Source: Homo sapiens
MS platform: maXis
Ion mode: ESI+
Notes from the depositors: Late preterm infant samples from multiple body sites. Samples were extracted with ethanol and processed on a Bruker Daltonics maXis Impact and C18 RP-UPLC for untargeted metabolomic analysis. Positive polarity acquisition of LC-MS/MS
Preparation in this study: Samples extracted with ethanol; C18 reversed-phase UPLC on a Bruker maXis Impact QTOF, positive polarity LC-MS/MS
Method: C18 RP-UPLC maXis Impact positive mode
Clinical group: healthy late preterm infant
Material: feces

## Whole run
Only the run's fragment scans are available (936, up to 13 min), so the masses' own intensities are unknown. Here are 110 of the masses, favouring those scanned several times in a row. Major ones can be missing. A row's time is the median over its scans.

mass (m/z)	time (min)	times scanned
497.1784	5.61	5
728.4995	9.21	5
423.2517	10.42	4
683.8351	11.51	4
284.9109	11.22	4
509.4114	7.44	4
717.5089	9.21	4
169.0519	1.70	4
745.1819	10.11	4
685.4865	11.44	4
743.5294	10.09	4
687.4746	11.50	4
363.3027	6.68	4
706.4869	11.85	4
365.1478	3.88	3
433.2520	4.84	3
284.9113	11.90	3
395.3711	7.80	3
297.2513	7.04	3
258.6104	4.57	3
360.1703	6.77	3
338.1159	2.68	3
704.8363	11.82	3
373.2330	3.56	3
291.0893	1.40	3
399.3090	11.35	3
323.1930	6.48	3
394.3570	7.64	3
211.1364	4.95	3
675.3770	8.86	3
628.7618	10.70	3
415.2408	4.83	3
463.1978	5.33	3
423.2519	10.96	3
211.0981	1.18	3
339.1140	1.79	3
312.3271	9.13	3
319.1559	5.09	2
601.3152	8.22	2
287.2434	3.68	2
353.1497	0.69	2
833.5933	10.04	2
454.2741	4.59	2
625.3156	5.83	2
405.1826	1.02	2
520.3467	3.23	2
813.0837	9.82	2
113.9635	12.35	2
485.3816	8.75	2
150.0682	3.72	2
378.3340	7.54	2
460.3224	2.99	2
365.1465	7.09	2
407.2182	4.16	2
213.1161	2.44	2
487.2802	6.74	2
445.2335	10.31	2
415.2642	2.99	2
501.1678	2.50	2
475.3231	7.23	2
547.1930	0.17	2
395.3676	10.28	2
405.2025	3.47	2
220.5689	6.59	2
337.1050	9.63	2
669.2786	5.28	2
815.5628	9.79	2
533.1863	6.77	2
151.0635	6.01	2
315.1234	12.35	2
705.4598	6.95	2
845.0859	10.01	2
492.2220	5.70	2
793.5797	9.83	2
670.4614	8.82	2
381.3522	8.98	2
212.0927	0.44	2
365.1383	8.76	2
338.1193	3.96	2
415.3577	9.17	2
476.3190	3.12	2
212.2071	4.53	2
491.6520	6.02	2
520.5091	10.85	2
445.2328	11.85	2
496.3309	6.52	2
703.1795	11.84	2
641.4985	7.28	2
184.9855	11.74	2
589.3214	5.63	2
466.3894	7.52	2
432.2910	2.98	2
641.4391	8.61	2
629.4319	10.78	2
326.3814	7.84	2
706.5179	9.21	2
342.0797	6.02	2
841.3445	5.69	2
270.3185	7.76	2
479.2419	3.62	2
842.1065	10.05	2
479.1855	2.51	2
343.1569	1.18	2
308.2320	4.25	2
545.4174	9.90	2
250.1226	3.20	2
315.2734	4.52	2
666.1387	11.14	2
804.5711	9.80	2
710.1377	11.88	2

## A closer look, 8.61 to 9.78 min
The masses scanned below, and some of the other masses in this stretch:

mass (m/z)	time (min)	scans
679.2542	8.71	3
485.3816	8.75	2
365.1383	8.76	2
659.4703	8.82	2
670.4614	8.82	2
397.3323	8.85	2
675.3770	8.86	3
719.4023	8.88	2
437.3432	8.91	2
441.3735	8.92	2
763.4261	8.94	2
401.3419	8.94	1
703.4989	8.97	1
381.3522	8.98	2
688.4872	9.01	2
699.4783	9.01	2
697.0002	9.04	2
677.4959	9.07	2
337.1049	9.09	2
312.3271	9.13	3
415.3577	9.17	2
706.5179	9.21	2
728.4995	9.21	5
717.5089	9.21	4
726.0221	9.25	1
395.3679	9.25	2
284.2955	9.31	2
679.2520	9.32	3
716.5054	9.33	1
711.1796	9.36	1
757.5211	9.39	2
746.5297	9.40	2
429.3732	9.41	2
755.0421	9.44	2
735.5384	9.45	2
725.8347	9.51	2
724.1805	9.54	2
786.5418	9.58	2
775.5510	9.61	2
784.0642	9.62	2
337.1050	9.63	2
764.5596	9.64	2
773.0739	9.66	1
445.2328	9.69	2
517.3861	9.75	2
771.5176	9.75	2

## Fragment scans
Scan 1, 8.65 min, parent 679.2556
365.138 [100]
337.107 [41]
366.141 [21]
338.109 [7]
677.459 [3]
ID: Candidate ion formulas, none certain: C33H43O15+, score 0.14; C40H39O10+, score 0.08. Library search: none.

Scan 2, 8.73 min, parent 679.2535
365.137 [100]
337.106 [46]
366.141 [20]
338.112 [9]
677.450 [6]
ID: Candidate ion formulas, none certain: C40H39O10+, score 0.15. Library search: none.

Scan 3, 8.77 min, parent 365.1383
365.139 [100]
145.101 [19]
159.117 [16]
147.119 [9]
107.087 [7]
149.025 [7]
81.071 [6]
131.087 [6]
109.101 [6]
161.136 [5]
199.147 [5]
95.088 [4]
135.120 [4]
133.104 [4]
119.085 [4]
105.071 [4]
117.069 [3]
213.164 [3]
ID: Best ion formula, uncertain: C22H21O5+. Estimated probability 0.68.
Annotated peaks:
81.071 = C6H9+
95.088 = C7H11+
105.071 = C8H9+
107.087 = C8H11+
109.101 = C8H13+
117.069 = C9H9+
119.085 = C9H11+
131.087 = C10H11+
145.101 = C11H13+
147.119 = C11H15+
149.025 = C8H5O3+
159.117 = C12H15+
365.139 = C22H21O5+ (precursor)

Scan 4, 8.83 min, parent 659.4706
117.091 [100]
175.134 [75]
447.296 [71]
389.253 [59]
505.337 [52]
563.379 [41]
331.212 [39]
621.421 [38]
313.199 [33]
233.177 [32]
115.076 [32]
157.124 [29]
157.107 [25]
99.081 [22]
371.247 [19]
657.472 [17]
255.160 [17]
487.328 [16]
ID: Candidate ion formulas, none certain: C36H67O10+, score 0.24. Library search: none.

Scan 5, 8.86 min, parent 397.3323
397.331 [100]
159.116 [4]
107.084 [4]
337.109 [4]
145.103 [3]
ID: Best ion formula, uncertain: C24H45O4+. This scan alone may not settle the call.

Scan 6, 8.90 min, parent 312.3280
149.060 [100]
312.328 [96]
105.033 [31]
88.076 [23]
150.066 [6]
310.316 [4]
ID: The ion is C20H42NO+. This scan alone may not settle the call.

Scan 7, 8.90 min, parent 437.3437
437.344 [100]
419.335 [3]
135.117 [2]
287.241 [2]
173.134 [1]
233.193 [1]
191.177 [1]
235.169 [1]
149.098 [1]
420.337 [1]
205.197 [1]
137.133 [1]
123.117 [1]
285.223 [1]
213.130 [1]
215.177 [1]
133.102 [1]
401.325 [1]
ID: Best ion formula, uncertain: C30H45O2+. Estimated probability 0.80.
Annotated peaks:
123.117 = C9H15+
133.102 = C10H13+
135.117 = C10H15+
137.133 = C10H17+
149.098 = C10H13O+
173.134 = C13H17+
205.197 = C15H25+
213.130 = C15H17O+
233.193 = C16H25O+
235.169 = C15H23O2+
285.223 = C20H29O+
287.241 = C20H31O+
401.325 = C30H41+
419.335 = C30H43O+
437.344 = C30H45O2+ (precursor)

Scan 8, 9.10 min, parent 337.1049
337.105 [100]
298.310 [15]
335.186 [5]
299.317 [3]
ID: Best ion formula, uncertain: C18H18NaO5+. This scan alone may not settle the call.

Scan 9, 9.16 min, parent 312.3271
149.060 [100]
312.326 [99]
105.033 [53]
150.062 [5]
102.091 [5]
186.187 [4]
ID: The ion is C20H42NO+. This scan alone may not settle the call.

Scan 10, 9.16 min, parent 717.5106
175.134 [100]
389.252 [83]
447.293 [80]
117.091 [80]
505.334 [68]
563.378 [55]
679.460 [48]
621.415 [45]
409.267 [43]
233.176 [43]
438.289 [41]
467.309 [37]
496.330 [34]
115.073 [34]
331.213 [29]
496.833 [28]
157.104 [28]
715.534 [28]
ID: Candidate ion formulas, none certain: C38H73N2O8S+, score 0.09. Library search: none.

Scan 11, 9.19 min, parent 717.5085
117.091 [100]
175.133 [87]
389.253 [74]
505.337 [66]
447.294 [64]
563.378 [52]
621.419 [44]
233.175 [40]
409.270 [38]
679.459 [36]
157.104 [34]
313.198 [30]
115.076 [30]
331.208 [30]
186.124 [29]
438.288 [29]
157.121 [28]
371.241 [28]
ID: Candidate ion formulas, none certain: C46H69O6+, score 0.20. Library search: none.

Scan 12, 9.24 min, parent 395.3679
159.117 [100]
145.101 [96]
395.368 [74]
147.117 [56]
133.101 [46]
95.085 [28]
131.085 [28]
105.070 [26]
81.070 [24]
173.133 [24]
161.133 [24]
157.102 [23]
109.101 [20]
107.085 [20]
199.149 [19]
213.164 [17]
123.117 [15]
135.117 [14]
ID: Best ion formula, uncertain: C29H47+. Estimated probability 0.88. Class: Steroids and steroid derivatives.
Candidates, with the chance of each:
0.19 Ikshusterol, CCC(CCC(C)C1CCC2C3C(O)C=C4CC(O)CCC4(C)C3CCC12C)C(C)C as [M+H-2H2O]+
0.04 Stigmast-4-ene-3,6-diol, CCC(CCC(C)C1CCC2C3CC(O)C4=CC(O)CCC4(C)C3CCC12C)C(C)C as [M+H-2H2O]+
0.04 CCC(CCC(C)C1CCC2C3C=CC4=CC=CCC4(C)C3CCC12C)C(C)C as [M+H]+
0.73 other
Annotated peaks:
81.070 = C6H9+
95.085 = C7H11+
105.070 = C8H9+
107.085 = C8H11+
109.101 = C8H13+
123.117 = C9H15+
131.085 = C10H11+
133.101 = C10H13+
135.117 = C10H15+
145.101 = C11H13+
147.117 = C11H15+
157.102 = C12H13+
159.117 = C12H15+
161.133 = C12H17+
173.133 = C13H17+
199.149 = C15H19+
213.164 = C16H21+
395.368 = C29H47+ (precursor)

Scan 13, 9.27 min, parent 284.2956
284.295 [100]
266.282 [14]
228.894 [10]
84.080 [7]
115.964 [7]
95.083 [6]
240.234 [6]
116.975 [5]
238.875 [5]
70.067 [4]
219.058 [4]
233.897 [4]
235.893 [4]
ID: The ion is C18H38NO+.

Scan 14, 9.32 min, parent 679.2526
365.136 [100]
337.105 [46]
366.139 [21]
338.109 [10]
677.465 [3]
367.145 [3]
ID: Candidate ion formulas, none certain: C40H39O10+, score 0.17. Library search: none.

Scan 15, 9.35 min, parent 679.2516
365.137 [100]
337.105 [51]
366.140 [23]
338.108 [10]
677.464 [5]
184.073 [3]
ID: Candidate ion formulas, none certain: C40H39O10+, score 0.12. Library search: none.

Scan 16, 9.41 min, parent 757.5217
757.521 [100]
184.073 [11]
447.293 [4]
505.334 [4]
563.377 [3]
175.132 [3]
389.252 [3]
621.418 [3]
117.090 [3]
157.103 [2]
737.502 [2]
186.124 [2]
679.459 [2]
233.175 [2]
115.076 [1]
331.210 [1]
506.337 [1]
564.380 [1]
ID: Best ion formula, uncertain: C42H75N2NaO6P+. This ion alone may not settle the call. Estimated probability 0.86.
Annotated peaks:
115.076 = C6H11O2+
117.090 = C6H13O2+
157.103 = C12H13+
175.132 = C9H19O3+
186.124 = C11H17NNa+
757.521 = C42H75N2NaO6P+ (precursor)

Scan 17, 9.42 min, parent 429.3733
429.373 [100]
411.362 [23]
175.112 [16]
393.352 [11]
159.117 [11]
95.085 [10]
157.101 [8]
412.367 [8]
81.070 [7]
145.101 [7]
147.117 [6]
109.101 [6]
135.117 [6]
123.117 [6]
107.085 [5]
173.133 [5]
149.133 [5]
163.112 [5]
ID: [M+H]+ of C29H48O2; a weak lead is CCC(CCC(C)C1CCC2C3C(=O)C=C4CC(O)CCC4(C)C3CCC12C)C(C)C or something close to it. Estimated probability 0.51. Class: Steroids and steroid derivatives.
Candidates for C29H48O2 [M+H]+, with the chance of each:
0.24 CCC(CCC(C)C1CCC2C3C(=O)C=C4CC(O)CCC4(C)C3CCC12C)C(C)C
0.10 6alpha-hydroxystigmast-4-en-3-one, CCC(CCC(C)C1CCC2C3CC(O)C4=CC(=O)CCC4(C)C3CCC12C)C(C)C
0.05 CCC(CCC(C)C1CCC2C3C(C=O)=C4CC(O)CCC4(C)C3CCC12C)C(C)C
0.61 other
Annotated peaks:
81.070 = C6H9+
95.085 = C7H11+
107.085 = C8H11+
109.101 = C8H13+
123.117 = C9H15+
135.117 = C10H15+
145.101 = C11H13+
147.117 = C11H15+
149.133 = C11H17+
157.101 = C12H13+
159.117 = C12H15+
163.112 = C11H15O+
173.133 = C13H17+
175.112 = C12H15O+
393.352 = C29H45+
411.362 = C29H47O+
429.373 = C29H49O2+ (precursor)

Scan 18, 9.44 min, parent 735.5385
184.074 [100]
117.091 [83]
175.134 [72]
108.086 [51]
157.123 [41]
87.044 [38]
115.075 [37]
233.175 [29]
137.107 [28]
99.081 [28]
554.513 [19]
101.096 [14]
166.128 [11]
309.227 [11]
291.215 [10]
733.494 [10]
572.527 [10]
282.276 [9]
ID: Best ion formula, uncertain: C42H76N2O6P+. This scan alone may not settle the call. Estimated probability 0.71.
Annotated peaks:
87.044 = C4H7O2+
99.081 = C6H11O+
101.096 = C6H13O+
115.075 = C6H11O2+
117.091 = C6H13O2+
137.107 = C8H13N2+
157.123 = C9H17O2+
175.134 = C9H19O3+
184.074 = C5H15NO4P+
282.276 = C18H36NO+

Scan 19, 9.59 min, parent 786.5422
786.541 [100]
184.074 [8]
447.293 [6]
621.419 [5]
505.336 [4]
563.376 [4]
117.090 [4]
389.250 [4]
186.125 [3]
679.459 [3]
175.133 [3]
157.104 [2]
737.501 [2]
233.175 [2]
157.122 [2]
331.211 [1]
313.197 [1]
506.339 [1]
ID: Best ion formula, uncertain: C44H78NNaO7P+. This ion alone may not settle the call. Estimated probability 0.77.
Annotated peaks:
117.090 = C6H13O2+
157.122 = C9H17O2+
175.133 = C9H19O3+
186.125 = C11H17NNa+
233.175 = C12H25O4+
786.541 = C44H78NNaO7P+ (precursor)

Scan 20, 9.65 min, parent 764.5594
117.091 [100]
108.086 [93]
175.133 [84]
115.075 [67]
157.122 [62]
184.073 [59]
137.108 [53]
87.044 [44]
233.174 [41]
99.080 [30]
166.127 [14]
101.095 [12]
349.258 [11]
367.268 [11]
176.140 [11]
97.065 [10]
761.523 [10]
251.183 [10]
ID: ether phosphatidylcholine; PC O-36:6; C44H78NO7P; [M+H]+. Only the total of carbons and double bonds is known.
Annotated peaks:
87.044 = C4H7O2+
97.065 = C6H9O+
99.080 = C6H11O+
101.095 = C6H13O+
115.075 = C6H11O2+
117.091 = C6H13O2+
157.122 = C9H17O2+
175.133 = C9H19O3+
184.073 = C5H15NO4P+
233.174 = C12H25O4+

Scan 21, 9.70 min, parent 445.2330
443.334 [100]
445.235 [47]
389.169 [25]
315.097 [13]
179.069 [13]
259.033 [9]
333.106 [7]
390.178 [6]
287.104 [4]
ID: Best ion formula, uncertain: C20H39NaO7P+.

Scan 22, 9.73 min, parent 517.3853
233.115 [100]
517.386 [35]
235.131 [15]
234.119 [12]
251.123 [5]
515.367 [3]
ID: Likely formula C30H54O5 ([M+Na]+, ion C30H54NaO5+). Estimated probability 0.88.
Annotated peaks:
251.123 = C12H20NaO4+
517.386 = C30H54NaO5+ (precursor)

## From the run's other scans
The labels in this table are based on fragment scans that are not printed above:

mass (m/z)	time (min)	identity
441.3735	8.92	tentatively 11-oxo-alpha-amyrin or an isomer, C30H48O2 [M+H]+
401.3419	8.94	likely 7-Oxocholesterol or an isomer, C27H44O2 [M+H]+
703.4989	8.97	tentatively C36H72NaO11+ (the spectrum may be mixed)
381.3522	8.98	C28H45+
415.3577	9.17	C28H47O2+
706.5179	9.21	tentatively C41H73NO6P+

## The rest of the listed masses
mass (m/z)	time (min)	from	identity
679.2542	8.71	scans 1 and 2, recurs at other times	unknown (perhaps background, or a peak's tail)
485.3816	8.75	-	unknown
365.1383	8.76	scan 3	tentatively C22H21O5+
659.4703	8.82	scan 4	unknown
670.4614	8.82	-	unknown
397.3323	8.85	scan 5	tentatively C24H45O4+
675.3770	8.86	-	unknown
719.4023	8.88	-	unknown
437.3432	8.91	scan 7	tentatively C30H45O2+
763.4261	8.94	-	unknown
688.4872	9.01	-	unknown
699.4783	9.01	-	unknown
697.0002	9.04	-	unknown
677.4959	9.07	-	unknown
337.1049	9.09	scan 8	tentatively C18H18NaO5+
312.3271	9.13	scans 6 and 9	probably C20H42NO+
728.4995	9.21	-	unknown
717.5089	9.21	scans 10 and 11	unknown
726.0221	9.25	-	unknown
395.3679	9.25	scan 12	tentatively C29H47+
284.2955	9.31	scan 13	probably C18H38NO+
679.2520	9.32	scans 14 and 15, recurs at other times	unknown (perhaps background, or a peak's tail)
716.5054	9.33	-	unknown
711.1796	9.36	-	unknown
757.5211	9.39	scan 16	tentatively C42H75N2NaO6P+
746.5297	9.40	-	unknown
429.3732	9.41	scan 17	tentatively CCC(CCC(C)C1CCC2C3C(=O)C=C4CC(O)CCC4(C)C3CCC12C)C(C)C or an isomer, C29H48O2 [M+H]+
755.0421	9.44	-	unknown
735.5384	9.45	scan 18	tentatively C42H76N2O6P+
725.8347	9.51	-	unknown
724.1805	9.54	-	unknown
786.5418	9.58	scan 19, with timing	probably [M+Na]+ of the molecule that gives 764.5596 (PC O-36:6)
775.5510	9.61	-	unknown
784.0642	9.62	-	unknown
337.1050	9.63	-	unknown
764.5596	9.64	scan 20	PC O-36:6, C44H78NO7P [M+H]+
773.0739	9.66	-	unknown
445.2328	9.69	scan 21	tentatively C20H39NaO7P+
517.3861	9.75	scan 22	probably C30H54O5 [M+Na]+
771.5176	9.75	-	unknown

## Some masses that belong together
- At 9.64 min, 2 masses probably come from one molecule, PC O-36:6 (C44H78NO7P): 764.5596 [M+H]+ and 786.5418 [M+Na]+.